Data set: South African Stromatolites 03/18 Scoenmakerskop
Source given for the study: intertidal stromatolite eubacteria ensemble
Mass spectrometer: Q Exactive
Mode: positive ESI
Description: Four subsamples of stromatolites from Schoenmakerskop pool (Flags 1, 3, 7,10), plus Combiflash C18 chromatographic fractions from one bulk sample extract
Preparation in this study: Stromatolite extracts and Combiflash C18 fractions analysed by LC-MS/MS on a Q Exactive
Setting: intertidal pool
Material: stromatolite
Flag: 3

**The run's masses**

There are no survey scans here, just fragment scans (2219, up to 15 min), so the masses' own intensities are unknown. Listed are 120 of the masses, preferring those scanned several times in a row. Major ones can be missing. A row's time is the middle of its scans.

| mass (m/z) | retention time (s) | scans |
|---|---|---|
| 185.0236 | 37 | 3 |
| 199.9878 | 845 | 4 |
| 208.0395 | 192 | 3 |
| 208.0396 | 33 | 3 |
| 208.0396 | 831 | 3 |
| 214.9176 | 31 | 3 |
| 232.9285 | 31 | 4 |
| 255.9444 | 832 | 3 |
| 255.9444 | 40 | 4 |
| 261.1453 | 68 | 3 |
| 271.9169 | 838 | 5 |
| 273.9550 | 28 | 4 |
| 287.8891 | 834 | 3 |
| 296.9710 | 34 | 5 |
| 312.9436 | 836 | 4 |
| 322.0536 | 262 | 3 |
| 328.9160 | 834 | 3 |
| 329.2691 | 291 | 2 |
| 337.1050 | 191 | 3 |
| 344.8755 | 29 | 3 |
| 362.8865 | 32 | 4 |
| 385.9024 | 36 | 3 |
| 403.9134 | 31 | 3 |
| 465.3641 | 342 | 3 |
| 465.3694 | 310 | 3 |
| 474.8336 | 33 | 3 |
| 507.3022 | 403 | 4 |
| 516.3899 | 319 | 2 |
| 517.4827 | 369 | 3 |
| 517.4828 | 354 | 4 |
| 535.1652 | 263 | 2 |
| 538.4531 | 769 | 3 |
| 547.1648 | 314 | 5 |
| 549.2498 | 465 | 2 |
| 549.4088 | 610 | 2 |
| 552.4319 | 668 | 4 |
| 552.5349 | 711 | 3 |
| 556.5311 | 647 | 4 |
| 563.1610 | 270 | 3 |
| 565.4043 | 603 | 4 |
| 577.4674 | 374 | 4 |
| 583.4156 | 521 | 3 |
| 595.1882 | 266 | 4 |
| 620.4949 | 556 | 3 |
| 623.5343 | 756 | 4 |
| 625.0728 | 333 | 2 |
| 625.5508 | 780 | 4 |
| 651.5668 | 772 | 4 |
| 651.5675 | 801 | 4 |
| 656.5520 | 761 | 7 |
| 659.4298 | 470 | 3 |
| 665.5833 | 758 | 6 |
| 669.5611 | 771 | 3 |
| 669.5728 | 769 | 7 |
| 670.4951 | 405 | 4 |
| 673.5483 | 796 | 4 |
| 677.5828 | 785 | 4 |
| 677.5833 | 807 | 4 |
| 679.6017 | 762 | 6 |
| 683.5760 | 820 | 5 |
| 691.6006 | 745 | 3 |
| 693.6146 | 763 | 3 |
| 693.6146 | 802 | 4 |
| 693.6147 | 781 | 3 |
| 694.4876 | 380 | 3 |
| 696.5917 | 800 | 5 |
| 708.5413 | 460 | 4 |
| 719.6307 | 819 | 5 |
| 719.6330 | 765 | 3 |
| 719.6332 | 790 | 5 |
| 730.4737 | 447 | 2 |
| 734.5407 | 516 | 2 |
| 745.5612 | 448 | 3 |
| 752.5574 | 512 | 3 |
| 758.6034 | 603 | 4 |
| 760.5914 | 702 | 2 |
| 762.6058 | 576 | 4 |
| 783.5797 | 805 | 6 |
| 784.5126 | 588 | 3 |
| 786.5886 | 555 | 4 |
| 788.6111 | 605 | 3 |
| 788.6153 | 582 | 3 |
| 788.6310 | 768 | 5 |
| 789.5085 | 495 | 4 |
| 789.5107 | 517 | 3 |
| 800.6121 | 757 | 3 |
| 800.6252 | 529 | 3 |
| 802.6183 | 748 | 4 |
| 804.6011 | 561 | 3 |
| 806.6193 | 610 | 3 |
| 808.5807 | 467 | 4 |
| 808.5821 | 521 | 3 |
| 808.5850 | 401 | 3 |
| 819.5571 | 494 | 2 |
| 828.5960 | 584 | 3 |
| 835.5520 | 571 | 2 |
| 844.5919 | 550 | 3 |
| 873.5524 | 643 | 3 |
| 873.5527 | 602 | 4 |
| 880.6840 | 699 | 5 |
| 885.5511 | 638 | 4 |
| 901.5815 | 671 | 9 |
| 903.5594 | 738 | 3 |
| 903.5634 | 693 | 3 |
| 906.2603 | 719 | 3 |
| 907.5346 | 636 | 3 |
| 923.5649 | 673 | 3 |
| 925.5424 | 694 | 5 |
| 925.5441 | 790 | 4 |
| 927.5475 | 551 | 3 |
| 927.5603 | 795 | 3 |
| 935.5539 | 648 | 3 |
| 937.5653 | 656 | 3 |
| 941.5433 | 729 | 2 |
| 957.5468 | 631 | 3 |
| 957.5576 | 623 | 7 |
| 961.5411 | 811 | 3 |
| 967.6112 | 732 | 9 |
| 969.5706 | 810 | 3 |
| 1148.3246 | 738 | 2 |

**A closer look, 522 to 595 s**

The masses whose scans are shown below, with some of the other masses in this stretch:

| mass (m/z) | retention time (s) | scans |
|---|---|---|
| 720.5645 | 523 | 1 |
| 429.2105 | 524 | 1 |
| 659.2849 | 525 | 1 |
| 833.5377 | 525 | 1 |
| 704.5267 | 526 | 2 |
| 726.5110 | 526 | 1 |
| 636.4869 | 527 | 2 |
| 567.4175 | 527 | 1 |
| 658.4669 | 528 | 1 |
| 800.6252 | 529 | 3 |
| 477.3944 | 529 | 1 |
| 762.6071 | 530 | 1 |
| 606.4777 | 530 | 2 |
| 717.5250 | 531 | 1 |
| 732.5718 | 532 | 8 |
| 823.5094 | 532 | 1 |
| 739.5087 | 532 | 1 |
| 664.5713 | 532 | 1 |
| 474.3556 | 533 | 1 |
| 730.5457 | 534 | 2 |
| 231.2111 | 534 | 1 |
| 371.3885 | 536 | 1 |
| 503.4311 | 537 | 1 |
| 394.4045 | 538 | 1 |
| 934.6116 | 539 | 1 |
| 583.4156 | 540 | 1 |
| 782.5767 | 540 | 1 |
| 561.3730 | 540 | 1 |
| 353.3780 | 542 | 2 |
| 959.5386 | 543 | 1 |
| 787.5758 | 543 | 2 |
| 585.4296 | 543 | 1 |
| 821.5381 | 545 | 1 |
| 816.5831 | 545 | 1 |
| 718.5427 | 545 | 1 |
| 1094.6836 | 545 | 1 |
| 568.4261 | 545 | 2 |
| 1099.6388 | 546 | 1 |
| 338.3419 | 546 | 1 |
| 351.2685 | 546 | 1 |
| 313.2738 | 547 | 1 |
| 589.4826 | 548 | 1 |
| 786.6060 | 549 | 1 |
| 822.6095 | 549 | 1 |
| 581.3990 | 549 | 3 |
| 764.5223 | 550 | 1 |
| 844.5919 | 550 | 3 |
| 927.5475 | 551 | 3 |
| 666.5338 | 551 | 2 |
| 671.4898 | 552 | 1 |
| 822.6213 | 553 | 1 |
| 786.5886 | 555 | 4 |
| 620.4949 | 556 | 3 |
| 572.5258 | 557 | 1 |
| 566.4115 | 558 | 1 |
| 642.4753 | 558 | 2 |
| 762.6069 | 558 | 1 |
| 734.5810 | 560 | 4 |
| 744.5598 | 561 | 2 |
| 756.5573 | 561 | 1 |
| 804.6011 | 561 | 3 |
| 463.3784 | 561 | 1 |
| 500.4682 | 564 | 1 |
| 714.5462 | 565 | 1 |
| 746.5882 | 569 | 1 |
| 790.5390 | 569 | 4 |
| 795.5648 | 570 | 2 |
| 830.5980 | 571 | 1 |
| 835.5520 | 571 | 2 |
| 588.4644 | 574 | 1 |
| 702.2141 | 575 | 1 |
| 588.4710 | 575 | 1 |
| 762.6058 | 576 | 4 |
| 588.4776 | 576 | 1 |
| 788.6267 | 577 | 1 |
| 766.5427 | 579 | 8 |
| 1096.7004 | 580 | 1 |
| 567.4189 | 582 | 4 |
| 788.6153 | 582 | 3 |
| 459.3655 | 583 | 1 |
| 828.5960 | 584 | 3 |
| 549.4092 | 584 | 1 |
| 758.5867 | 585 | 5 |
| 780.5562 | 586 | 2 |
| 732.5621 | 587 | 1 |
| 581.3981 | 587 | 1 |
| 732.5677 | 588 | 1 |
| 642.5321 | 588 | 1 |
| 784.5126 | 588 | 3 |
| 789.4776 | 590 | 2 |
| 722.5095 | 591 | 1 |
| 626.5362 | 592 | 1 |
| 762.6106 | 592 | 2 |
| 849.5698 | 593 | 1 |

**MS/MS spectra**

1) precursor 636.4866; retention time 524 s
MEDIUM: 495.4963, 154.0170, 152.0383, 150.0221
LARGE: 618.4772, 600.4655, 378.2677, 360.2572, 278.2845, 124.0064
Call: C34H70NO7S+; most likely C34H69NO7S as [M+H]+. No structure assigned. Estimated probability 0.77.
Annotated peaks:
  618.4772 C34H68NO6S+ loss of H2O
  600.4655 C34H66NO5S+ loss of 2 H2O
  495.4963 C33H67S+
  378.2677 C19H40NO4S+
  360.2572 C19H38NO3S+
  278.2845 C19H36N+
  154.0170 C3H8NO4S+
  152.0383 C4H10NO3S+
  150.0221 C4H8NO3S+
  124.0064 C2H6NO3S+

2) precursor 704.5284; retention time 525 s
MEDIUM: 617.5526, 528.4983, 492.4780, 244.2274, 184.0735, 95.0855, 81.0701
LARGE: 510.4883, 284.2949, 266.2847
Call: [M+H]+ of C38H73NO10; a weak lead is Alpha-Galactouronosylceramide II, CCCCCCCCCCCCCCCC(O)C(COC1OC(C(=O)O)C(O)C(O)C1O)NC(=O)C(O)CCCCCCCCCCCC or something close to it. Estimated probability 0.56. Class: Sphingolipids.
Annotated peaks:
  528.4983 C32H66NO4+
  510.4883 C32H64NO3+
  492.4780 C32H62NO2+
  284.2949 C18H38NO+
  266.2847 C18H36N+
  244.2274 C14H30NO2+
  95.0855 C7H11+
  81.0701 C6H9+

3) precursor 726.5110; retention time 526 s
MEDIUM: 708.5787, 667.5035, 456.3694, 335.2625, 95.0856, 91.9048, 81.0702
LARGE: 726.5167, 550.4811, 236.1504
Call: Elutes with scan 2, and the two masses fit one molecule, C38H73NO10, as [M+H]+ there and [M+Na]+ here. [M+Na]+ of C38H73NO10; a weak lead is Alpha-Galactouronosylceramide II, CCCCCCCCCCCCCCCC(O)C(COC1OC(C(=O)O)C(O)C(O)C1O)NC(=O)C(O)CCCCCCCCCCCC or something close to it. Estimated probability 0.58. Class: Sphingolipids. Another ion of the same compound would help confirm this.
Annotated peaks:
  726.5167 precursor
  550.4811 C32H65NNaO4+
  456.3694 C26H50NO5+
  335.2625 C24H33N+•
  236.1504 C10H22NO5+
  95.0856 C7H11+
  81.0702 C6H9+

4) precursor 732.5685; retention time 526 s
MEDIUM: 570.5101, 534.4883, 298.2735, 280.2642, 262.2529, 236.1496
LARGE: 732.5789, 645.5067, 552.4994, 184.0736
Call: Not annotated.

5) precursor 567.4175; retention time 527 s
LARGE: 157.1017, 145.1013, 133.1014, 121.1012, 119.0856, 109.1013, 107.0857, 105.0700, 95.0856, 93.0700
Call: Ion formula C40H55O2+; adduct and structure open. Estimated probability 1.00.
Annotated peaks:
  157.1017 C12H13+
  145.1013 C11H13+
  133.1014 C10H13+
  121.1012 C9H13+
  119.0856 C9H11+
  109.1013 C8H13+
  107.0857 C8H11+
  105.0700 C8H9+
  95.0856 C7H11+
  93.0700 C7H9+

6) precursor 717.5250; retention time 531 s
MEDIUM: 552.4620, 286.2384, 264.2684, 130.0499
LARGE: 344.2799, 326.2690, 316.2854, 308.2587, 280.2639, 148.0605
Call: Formula candidates: C38H73N2O10+, score 0.23. By mass alone: 130.0499 C5H8NO3+.

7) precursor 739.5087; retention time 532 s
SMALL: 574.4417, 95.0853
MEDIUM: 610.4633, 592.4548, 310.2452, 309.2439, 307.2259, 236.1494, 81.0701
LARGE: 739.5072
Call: By mass alone: 95.0853 C7H11+, 81.0701 C6H9+.

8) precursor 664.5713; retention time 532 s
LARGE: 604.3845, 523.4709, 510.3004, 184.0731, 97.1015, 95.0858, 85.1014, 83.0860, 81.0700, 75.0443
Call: By mass alone: 97.1015 C7H13+, 95.0858 C7H11+, 85.1014 C6H13+, 83.0860 C6H11+, 81.0700 C6H9+, 75.0443 C3H7O2+.

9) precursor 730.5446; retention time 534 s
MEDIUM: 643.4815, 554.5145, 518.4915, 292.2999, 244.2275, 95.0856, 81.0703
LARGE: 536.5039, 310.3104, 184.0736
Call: C40H76NO10+; most likely C40H75NO10 as [M+H]+. No structure assigned. Estimated probability 0.95. Class: Sphingolipids.
Candidates for C40H75NO10 [M+H]+, with the chance of each:
  CCCCCCC=CCCCCCCCCCC(O)C(COC1OC(C(=O)O)C(O)C(O)C1O)NC(=O)C(O)CCCCCCCCCCCC (0.45)
  other (0.55)
Annotated peaks:
  554.5145 C34H68NO4+
  536.5039 C34H66NO3+
  518.4915 C34H64NO2+
  310.3104 C20H40NO+
  292.2999 C20H38N+
  244.2275 C14H30NO2+
  95.0856 C7H11+
  81.0703 C6H9+

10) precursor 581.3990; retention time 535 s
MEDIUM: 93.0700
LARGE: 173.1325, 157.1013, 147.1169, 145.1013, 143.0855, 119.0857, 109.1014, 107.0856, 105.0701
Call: C40H53O3+; most likely C40H52O3 as [M+H]+. No structure assigned. Estimated probability 0.91. Class: Prenol lipids.
Candidates for C40H52O3 [M+H]+, with the chance of each:
  Phoenicoxanthin, CC(C=CC=C(C)C=CC1=C(C)C(=O)CCC1(C)C)=CC=CC=C(C)C=CC=C(C)C=CC1=C(C)C(=O)C(O)CC1(C)C (0.15)
  other (0.85)
Annotated peaks:
  173.1325 C13H17+
  157.1013 C12H13+
  147.1169 C11H15+
  145.1013 C11H13+
  143.0855 C11H11+
  119.0857 C9H11+
  109.1014 C8H13+
  107.0856 C8H11+
  105.0701 C8H9+
  93.0700 C7H9+

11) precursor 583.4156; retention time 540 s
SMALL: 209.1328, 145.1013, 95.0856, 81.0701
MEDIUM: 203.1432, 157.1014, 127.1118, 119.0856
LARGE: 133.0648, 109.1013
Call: Ion formula C40H55O3+; adduct and structure open. Estimated probability 1.00.
Annotated peaks:
  209.1328 C16H17+
  203.1432 C14H19O+
  157.1014 C12H13+
  145.1013 C11H13+
  133.0648 C9H9O+
  127.1118 C8H15O+
  119.0856 C9H11+
  109.1013 C8H13+
  95.0856 C7H11+
  81.0701 C6H9+

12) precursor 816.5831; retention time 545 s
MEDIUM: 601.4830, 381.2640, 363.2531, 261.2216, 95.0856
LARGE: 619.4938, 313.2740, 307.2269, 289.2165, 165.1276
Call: By mass alone: 95.0856 C7H11+.

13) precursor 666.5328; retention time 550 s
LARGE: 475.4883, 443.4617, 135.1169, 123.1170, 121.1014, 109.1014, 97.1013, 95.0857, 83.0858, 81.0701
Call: Formula candidates: C39H72NO7+, score 0.51. If C39H72NO7+: fragments: 475.4883 C33H63O+, 443.4617 C32H59+, 135.1169 C10H15+, 123.1170 C9H15+, 121.1014 C9H13+, 109.1014 C8H13+, 97.1013 C7H13+, 95.0857 C7H11+, 83.0858 C6H11+, 81.0701 C6H9+.

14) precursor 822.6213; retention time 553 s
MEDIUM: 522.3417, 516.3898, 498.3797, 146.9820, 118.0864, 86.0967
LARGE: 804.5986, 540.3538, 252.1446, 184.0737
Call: By mass alone: 118.0864 C5H12NO2+, 86.0967 C5H12N+.

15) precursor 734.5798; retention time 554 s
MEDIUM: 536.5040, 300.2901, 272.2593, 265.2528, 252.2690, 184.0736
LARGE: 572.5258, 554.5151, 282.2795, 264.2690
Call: C40H80NO10+; most likely C40H79NO10 as [M+H]+. No structure assigned. Estimated probability 0.99.
Annotated peaks:
  572.5258 C34H70NO5+
  554.5151 C34H68NO4+
  536.5040 C34H66NO3+
  300.2901 C18H38NO2+
  282.2795 C18H36NO+
  272.2593 C16H34NO2+
  265.2528 C18H33O+
  264.2690 C18H34N+
  252.2690 C17H34N+

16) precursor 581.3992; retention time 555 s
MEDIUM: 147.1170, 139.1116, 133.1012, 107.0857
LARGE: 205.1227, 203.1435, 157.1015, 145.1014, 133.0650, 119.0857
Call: Ion formula C40H53O3+; adduct and structure open. Estimated probability 0.96.
Annotated peaks:
  205.1227 C13H17O2+
  203.1435 C14H19O+
  157.1015 C12H13+
  147.1170 C11H15+
  145.1014 C11H13+
  139.1116 C9H15O+
  133.1012 C10H13+
  133.0650 C9H9O+
  119.0857 C9H11+
  107.0857 C8H11+

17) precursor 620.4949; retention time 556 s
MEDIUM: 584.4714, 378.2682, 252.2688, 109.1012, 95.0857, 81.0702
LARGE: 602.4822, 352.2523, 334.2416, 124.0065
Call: C34H70NO6S+; most likely C34H69NO6S as [M+H]+. No structure assigned. Estimated probability 0.93. Class: Fatty Acyls.
Candidates for C34H69NO6S [M+H]+, with the chance of each:
  Sulfobacin A, CC(C)CCCCCCCCCCCC(O)CC(=O)NC(CS(=O)(=O)O)C(O)CCCCCCCCCCCC(C)C (0.41)
  CCCCCCCCCCCCCCCC(O)C(=O)NC(CS(=O)(=O)O)C(O)CCCCCCCCCCCCCC (0.08)
  other (0.51)
Annotated peaks:
  602.4822 C34H68NO5S+ loss of H2O
  584.4714 C34H66NO4S+ loss of 2 H2O
  378.2682 C19H40NO4S+
  352.2523 C17H38NO4S+
  334.2416 C17H36NO3S+
  252.2688 C17H34N+
  124.0065 C2H6NO3S+
  109.1012 C8H13+
  95.0857 C7H11+
  81.0702 C6H9+

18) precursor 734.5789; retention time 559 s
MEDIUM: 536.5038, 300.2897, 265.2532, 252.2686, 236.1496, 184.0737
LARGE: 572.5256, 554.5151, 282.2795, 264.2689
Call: C40H80NO10+; most likely C40H79NO10 as [M+H]+. No structure assigned. Estimated probability 0.98.
Annotated peaks:
  572.5256 C34H70NO5+
  554.5151 C34H68NO4+
  536.5038 C34H66NO3+
  300.2897 C18H38NO2+
  282.2795 C18H36NO+
  265.2532 C18H33O+
  264.2689 C18H34N+
  252.2686 C17H34N+
  236.1496 C10H22NO5+

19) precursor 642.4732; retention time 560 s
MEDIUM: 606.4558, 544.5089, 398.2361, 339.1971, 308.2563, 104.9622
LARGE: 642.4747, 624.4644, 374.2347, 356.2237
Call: Elutes with scan 17, and the two masses fit one molecule, C34H69NO6S, as [M+H]+ there and [M+Na]+ here. [M+Na]+ of C34H69NO6S; a weak lead is Sulfobacin A, CC(C)CCCCCCCCCCCC(O)CC(=O)NC(CS(=O)(=O)O)C(O)CCCCCCCCCCCC(C)C or something close to it. Estimated probability 0.53.
Annotated peaks:
  642.4747 precursor
  624.4644 C34H67NNaO5S+ loss of H2O
  544.5089 C34H67NNaO2+ loss of H2O4S
  398.2361 C19H37NNaO4S+
  356.2237 C17H35NNaO3S+
  308.2563 C17H35NNaO2+
  104.9622 H2NaO3S+

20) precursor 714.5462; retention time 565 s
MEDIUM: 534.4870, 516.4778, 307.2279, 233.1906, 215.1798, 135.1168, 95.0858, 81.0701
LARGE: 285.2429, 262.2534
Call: Formula candidates: C47H72NO4+, score 0.46; C40H77NO7P+, score 0.22. By mass alone: 135.1168 C10H15+, 95.0858 C7H11+, 81.0701 C6H9+.

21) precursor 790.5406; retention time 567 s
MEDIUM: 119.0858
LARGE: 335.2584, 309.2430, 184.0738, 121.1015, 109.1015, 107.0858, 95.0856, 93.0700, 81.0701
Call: Ion formula probably C45H77NO8P+. Estimated probability 0.71.
Annotated peaks:
  335.2584 C21H35O3+
  309.2430 C19H33O3+
  184.0738 C5H15NO4P+
  121.1015 C9H13+
  119.0858 C9H11+
  109.1015 C8H13+
  107.0858 C8H11+
  95.0856 C7H11+
  93.0700 C7H9+
  81.0701 C6H9+

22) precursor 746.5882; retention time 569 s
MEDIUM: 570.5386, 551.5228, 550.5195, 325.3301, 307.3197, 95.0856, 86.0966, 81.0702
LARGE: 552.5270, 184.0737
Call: By mass alone: 95.0856 C7H11+, 86.0966 C5H12N+, 81.0702 C6H9+.

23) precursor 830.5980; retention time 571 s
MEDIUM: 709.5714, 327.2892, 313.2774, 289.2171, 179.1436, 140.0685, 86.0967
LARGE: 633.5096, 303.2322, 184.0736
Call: By mass alone: 86.0967 C5H12N+.

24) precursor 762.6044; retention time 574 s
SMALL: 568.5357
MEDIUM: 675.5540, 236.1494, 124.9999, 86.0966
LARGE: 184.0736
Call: [M+H]+ of PC 34:0, C42H84NO8P (rule-based lipid annotation).
Annotated peaks:
  236.1494 C10H22NO5+
  184.0736 C5H15NO4P+
  124.9999 C2H6O4P+
  86.0966 C5H12N+

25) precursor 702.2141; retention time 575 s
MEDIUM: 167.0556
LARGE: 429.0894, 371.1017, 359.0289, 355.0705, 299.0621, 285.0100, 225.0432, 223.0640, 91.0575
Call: Reads as siloxane background ion. Estimated probability 0.95.

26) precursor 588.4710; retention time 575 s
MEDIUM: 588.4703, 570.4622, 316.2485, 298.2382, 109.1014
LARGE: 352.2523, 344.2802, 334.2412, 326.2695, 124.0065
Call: Losses from the precursor: H2O to 570.4622. By mass alone: 109.1014 C8H13+.

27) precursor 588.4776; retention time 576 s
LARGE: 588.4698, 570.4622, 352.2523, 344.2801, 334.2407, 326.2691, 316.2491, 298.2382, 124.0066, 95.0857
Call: Formula candidates: C32H66N3O4S+, score 0.20. By mass alone: 95.0857 C7H11+.

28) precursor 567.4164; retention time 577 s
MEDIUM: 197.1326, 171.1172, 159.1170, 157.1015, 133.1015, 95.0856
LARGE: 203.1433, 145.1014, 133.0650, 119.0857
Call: C40H55O2+; most likely C40H54O2 as [M+H]+. No structure assigned. Estimated probability 0.94.
Candidates for C40H54O2 [M+H]+, with the chance of each:
  3'-Hydroxyechinenone, CC(C=CC=C(C)C=CC1=C(C)CC(O)CC1(C)C)=CC=CC=C(C)C=CC=C(C)C=CC1=C(C)C(=O)CCC1(C)C (0.17)
  4'-hydroxyechinenone, CC(C=CC=C(C)C=CC1=C(C)C(=O)CCC1(C)C)=CC=CC=C(C)C=CC=C(C)C=CC1=C(C)C(O)CCC1(C)C (0.10)
  CC(C=CC=C(C)C=CC1=C(C)C(=O)CCC1(C)C)=CC=CC=C(C)C=CC=C(C)C=CC1=C(C)CCC(O)C1(C)C (0.04)
  other (0.69)
Annotated peaks:
  203.1433 C14H19O+
  197.1326 C15H17+
  171.1172 C13H15+
  159.1170 C12H15+
  157.1015 C12H13+
  145.1014 C11H13+
  133.1015 C10H13+
  133.0650 C9H9O+
  119.0857 C9H11+
  95.0856 C7H11+

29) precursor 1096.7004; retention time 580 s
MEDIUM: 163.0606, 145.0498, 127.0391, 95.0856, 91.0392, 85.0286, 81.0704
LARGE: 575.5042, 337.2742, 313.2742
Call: By mass alone: 95.0856 C7H11+, 91.0392 C3H7O3+, 85.0286 C4H5O2+, 81.0704 C6H9+.

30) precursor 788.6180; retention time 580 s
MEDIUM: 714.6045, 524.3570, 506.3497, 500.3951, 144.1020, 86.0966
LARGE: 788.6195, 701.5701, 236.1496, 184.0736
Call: PC 36:1, C44H86NO8P, [M+H]+; phosphatidylcholine by its class-specific fragments.
Annotated peaks:
  788.6195 precursor
  236.1496 C10H22NO5+
  184.0736 C5H15NO4P+
  144.1020 C7H14NO2+
  86.0966 C5H12N+

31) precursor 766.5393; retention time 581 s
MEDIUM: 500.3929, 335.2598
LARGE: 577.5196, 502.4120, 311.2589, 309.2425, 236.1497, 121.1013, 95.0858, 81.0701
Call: By mass alone: 121.1013 C9H13+, 95.0858 C7H11+, 81.0701 C6H9+.

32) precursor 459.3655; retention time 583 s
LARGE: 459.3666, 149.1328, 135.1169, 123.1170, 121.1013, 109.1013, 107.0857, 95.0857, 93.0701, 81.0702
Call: Formula candidates: C30H51OS+, score 0.88. If C30H51OS+: assigned ions: 149.1328 C11H17+, 135.1169 C10H15+, 123.1170 C9H15+, 121.1013 C9H13+, 109.1013 C8H13+, 107.0857 C8H11+, 95.0857 C7H11+, 93.0701 C7H9+, 81.0702 C6H9+.

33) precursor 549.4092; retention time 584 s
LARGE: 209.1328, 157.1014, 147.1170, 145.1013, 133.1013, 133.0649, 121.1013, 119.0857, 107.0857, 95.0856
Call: Ion formula probably C40H53O+. Estimated probability 0.76.
Annotated peaks:
  209.1328 C16H17+
  157.1014 C12H13+
  147.1170 C11H15+
  145.1013 C11H13+
  133.1013 C10H13+
  133.0649 C9H9O+
  121.1013 C9H13+
  119.0857 C9H11+
  107.0857 C8H11+
  95.0856 C7H11+

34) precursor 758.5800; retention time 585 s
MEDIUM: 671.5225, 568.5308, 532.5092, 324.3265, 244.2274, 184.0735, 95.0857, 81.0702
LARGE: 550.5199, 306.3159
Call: Formula candidates: C42H80NO10+, score 0.55. The first would be C42H79NO10 as [M+H]+. If C42H80NO10+: assigned ions: 568.5308 C35H70NO4+, 550.5199 C35H68NO3+, 532.5092 C35H66NO2+, 324.3265 C21H42NO+, 306.3159 C21H40N+, 244.2274 C14H30NO2+, 95.0857 C7H11+, 81.0702 C6H9+.

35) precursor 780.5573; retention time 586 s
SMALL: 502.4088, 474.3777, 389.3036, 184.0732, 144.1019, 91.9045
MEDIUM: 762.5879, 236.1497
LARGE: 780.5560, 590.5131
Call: Tentatively the lipid PC 36:5 (C44H78NO8P, [M+H]+). Estimated probability 0.57.
Annotated peaks:
  780.5560 precursor
  590.5131 C37H68NO4+
  389.3036 C25H41O3+
  236.1497 C10H22NO5+
  184.0732 C5H15NO4P+
  144.1019 C7H14NO2+

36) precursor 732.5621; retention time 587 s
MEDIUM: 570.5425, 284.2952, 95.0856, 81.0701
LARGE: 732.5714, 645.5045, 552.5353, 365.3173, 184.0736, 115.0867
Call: By mass alone: 115.0867 C5H11N2O+, 95.0856 C7H11+, 81.0701 C6H9+.

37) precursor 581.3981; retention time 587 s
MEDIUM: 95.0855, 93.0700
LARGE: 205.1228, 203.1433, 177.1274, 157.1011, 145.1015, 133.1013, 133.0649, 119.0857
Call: C40H53O3+; most likely C40H52O3 as [M+H]+. No structure assigned. Estimated probability 0.92.
Candidates for C40H52O3 [M+H]+, with the chance of each:
  Phoenicoxanthin, CC(C=CC=C(C)C=CC1=C(C)C(=O)CCC1(C)C)=CC=CC=C(C)C=CC=C(C)C=CC1=C(C)C(=O)C(O)CC1(C)C (0.15)
  other (0.85)
Annotated peaks:
  205.1228 C13H17O2+
  203.1433 C14H19O+
  177.1274 C12H17O+
  157.1011 C12H13+
  145.1015 C11H13+
  133.1013 C10H13+
  133.0649 C9H9O+
  119.0857 C9H11+
  95.0855 C7H11+
  93.0700 C7H9+

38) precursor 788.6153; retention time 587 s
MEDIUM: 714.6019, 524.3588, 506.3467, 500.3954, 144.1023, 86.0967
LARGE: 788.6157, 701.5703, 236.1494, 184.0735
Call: phosphatidylcholine; PC 36:1; C44H86NO8P; [M+H]+.
Annotated peaks:
  788.6157 precursor
  236.1494 C10H22NO5+
  184.0735 C5H15NO4P+
  144.1023 C7H14NO2+
  86.0967 C5H12N+

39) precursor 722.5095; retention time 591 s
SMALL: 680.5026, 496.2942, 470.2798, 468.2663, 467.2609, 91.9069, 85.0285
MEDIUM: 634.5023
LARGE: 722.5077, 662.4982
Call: Formula candidates: C41H73NO7P+, score 0.13. By mass alone: 85.0285 C4H5O2+.

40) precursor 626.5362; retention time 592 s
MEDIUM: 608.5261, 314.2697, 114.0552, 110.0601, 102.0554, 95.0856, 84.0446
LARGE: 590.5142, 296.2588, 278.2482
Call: Tentatively the lipid Cer 37:2;O5 (C37H71NO6, [M+H]+). Estimated probability 0.54.
Annotated peaks:
  608.5261 C37H70NO5+ loss of H2O
  590.5142 C37H68NO4+ loss of 2 H2O
  314.2697 C18H36NO3+
  296.2588 C18H34NO2+
  278.2482 C18H32NO+
  114.0552 C5H8NO2+
  110.0601 C6H8NO+
  102.0554 C4H8NO2+
  95.0856 C7H11+
  84.0446 C4H6NO+

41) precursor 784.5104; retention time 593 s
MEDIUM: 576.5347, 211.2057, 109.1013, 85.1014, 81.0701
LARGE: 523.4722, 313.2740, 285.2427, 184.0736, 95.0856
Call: Ion formula probably C40H76NNaO10P+. Another ion of the same compound would help confirm this. Estimated probability 0.76.
Annotated peaks:
  313.2740 C19H37O3+
  285.2427 C17H33O3+
  211.2057 C14H27O+
  109.1013 C8H13+
  95.0856 C7H11+
  85.1014 C6H13+
  81.0701 C6H9+

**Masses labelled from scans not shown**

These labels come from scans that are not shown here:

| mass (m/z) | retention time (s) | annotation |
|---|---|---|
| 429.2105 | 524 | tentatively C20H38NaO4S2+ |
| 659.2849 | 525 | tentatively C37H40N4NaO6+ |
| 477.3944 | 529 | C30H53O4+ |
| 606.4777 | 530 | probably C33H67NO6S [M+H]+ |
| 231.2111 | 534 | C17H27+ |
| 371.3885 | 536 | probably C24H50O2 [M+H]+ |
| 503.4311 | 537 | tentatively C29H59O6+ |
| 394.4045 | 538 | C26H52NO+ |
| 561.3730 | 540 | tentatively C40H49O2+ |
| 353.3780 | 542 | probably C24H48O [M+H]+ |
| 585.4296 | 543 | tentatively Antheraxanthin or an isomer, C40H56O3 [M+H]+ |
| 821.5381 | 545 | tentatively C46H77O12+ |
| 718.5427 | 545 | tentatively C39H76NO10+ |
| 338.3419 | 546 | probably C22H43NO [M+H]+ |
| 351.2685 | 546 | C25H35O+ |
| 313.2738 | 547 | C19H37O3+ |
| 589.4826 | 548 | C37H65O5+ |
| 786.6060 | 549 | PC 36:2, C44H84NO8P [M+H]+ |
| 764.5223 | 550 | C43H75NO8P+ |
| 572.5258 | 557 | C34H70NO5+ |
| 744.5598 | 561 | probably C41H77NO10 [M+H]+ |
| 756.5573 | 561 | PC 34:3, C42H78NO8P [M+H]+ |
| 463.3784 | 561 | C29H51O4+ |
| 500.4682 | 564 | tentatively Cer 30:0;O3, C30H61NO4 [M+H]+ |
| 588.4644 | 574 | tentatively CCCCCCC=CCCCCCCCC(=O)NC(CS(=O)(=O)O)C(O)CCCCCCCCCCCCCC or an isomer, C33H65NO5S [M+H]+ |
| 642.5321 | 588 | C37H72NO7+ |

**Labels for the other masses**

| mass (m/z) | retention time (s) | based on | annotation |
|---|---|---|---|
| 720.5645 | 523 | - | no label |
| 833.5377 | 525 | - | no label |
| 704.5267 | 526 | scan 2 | tentatively Alpha-Galactouronosylceramide II or an isomer, C38H73NO10 [M+H]+ |
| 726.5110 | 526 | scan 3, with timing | probably [M+Na]+ of the molecule that gives 704.5267 (tentatively Alpha-Galactouronosylceramide II or an isomer) |
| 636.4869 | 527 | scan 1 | probably C34H69NO7S [M+H]+ |
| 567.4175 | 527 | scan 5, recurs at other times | C40H55O2+ (perhaps background, or a peak's tail) |
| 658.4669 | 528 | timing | probably [M+Na]+ of the molecule that gives 636.4869 (C34H69NO7S) |
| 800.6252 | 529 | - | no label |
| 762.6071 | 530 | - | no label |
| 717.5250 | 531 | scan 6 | no label |
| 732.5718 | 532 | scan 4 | no label |
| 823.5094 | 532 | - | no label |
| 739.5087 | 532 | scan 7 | no label |
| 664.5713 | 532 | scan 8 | no label |
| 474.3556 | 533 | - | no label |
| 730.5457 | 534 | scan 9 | probably C40H75NO10 [M+H]+ |
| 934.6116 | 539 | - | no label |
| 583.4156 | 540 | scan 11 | C40H55O3+ |
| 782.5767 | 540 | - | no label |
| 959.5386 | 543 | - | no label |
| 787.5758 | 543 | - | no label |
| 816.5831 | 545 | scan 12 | no label |
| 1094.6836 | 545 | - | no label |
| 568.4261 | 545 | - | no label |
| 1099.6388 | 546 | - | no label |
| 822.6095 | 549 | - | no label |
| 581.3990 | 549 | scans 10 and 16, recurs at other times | probably C40H52O3 [M+H]+ (perhaps background, or a peak's tail) |
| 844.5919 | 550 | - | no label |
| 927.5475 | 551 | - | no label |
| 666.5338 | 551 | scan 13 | no label |
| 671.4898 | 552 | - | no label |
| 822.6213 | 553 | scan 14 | no label |
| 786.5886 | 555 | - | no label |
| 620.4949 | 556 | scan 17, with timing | probably [M+H]+ of the molecule that gives 642.4753 (tentatively Sulfobacin A or an isomer) |
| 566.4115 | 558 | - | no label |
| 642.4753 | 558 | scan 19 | tentatively Sulfobacin A or an isomer, C34H69NO6S [M+Na]+ |
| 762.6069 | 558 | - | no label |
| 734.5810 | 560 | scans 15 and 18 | probably C40H79NO10 [M+H]+ |
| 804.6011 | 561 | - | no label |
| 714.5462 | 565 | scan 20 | no label |
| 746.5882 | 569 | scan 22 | no label |
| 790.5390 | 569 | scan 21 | tentatively C45H77NO8P+ |
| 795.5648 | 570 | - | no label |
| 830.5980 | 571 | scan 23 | no label |
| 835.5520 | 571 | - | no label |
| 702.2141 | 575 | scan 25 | probably a siloxane background ion |
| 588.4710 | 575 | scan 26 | no label |
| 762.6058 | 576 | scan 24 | PC 34:0, C42H84NO8P [M+H]+ |
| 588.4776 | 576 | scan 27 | no label |
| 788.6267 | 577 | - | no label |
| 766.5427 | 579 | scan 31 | no label |
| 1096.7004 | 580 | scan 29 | no label |
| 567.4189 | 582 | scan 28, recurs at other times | probably C40H54O2 [M+H]+ (perhaps background, or a peak's tail) |
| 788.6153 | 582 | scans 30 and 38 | PC 36:1, C44H86NO8P [M+H]+ |
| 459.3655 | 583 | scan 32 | no label |
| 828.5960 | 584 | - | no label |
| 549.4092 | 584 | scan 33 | tentatively C40H53O+ |
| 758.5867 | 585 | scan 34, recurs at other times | no label (perhaps background, or a peak's tail) |
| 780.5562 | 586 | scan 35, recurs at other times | tentatively PC 36:5, C44H78NO8P [M+H]+ (perhaps background, or a peak's tail) |
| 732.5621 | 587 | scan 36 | no label |
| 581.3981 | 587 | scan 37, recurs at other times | probably C40H52O3 [M+H]+ (perhaps background, or a peak's tail) |
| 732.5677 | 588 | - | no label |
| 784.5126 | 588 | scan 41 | tentatively C40H76NNaO10P+ |
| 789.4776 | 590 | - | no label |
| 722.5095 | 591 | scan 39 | no label |
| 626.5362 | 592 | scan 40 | tentatively Cer 37:2;O5, C37H71NO6 [M+H]+ |
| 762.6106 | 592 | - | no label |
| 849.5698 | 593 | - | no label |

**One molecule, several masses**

- At 526 s, 2 masses probably come from one molecule, tentatively Alpha-Galactouronosylceramide II or an isomer (C38H73NO10): 704.5267 [M+H]+ and 726.5110 [M+Na]+.
- At 527 s, 2 masses probably come from one molecule, C34H69NO7S: 636.4869 [M+H]+ and 658.4669 [M+Na]+.
- At 558 s, 2 masses probably come from one molecule, tentatively Sulfobacin A or an isomer (C34H69NO6S): 642.4753 [M+Na]+ and 620.4949 [M+H]+.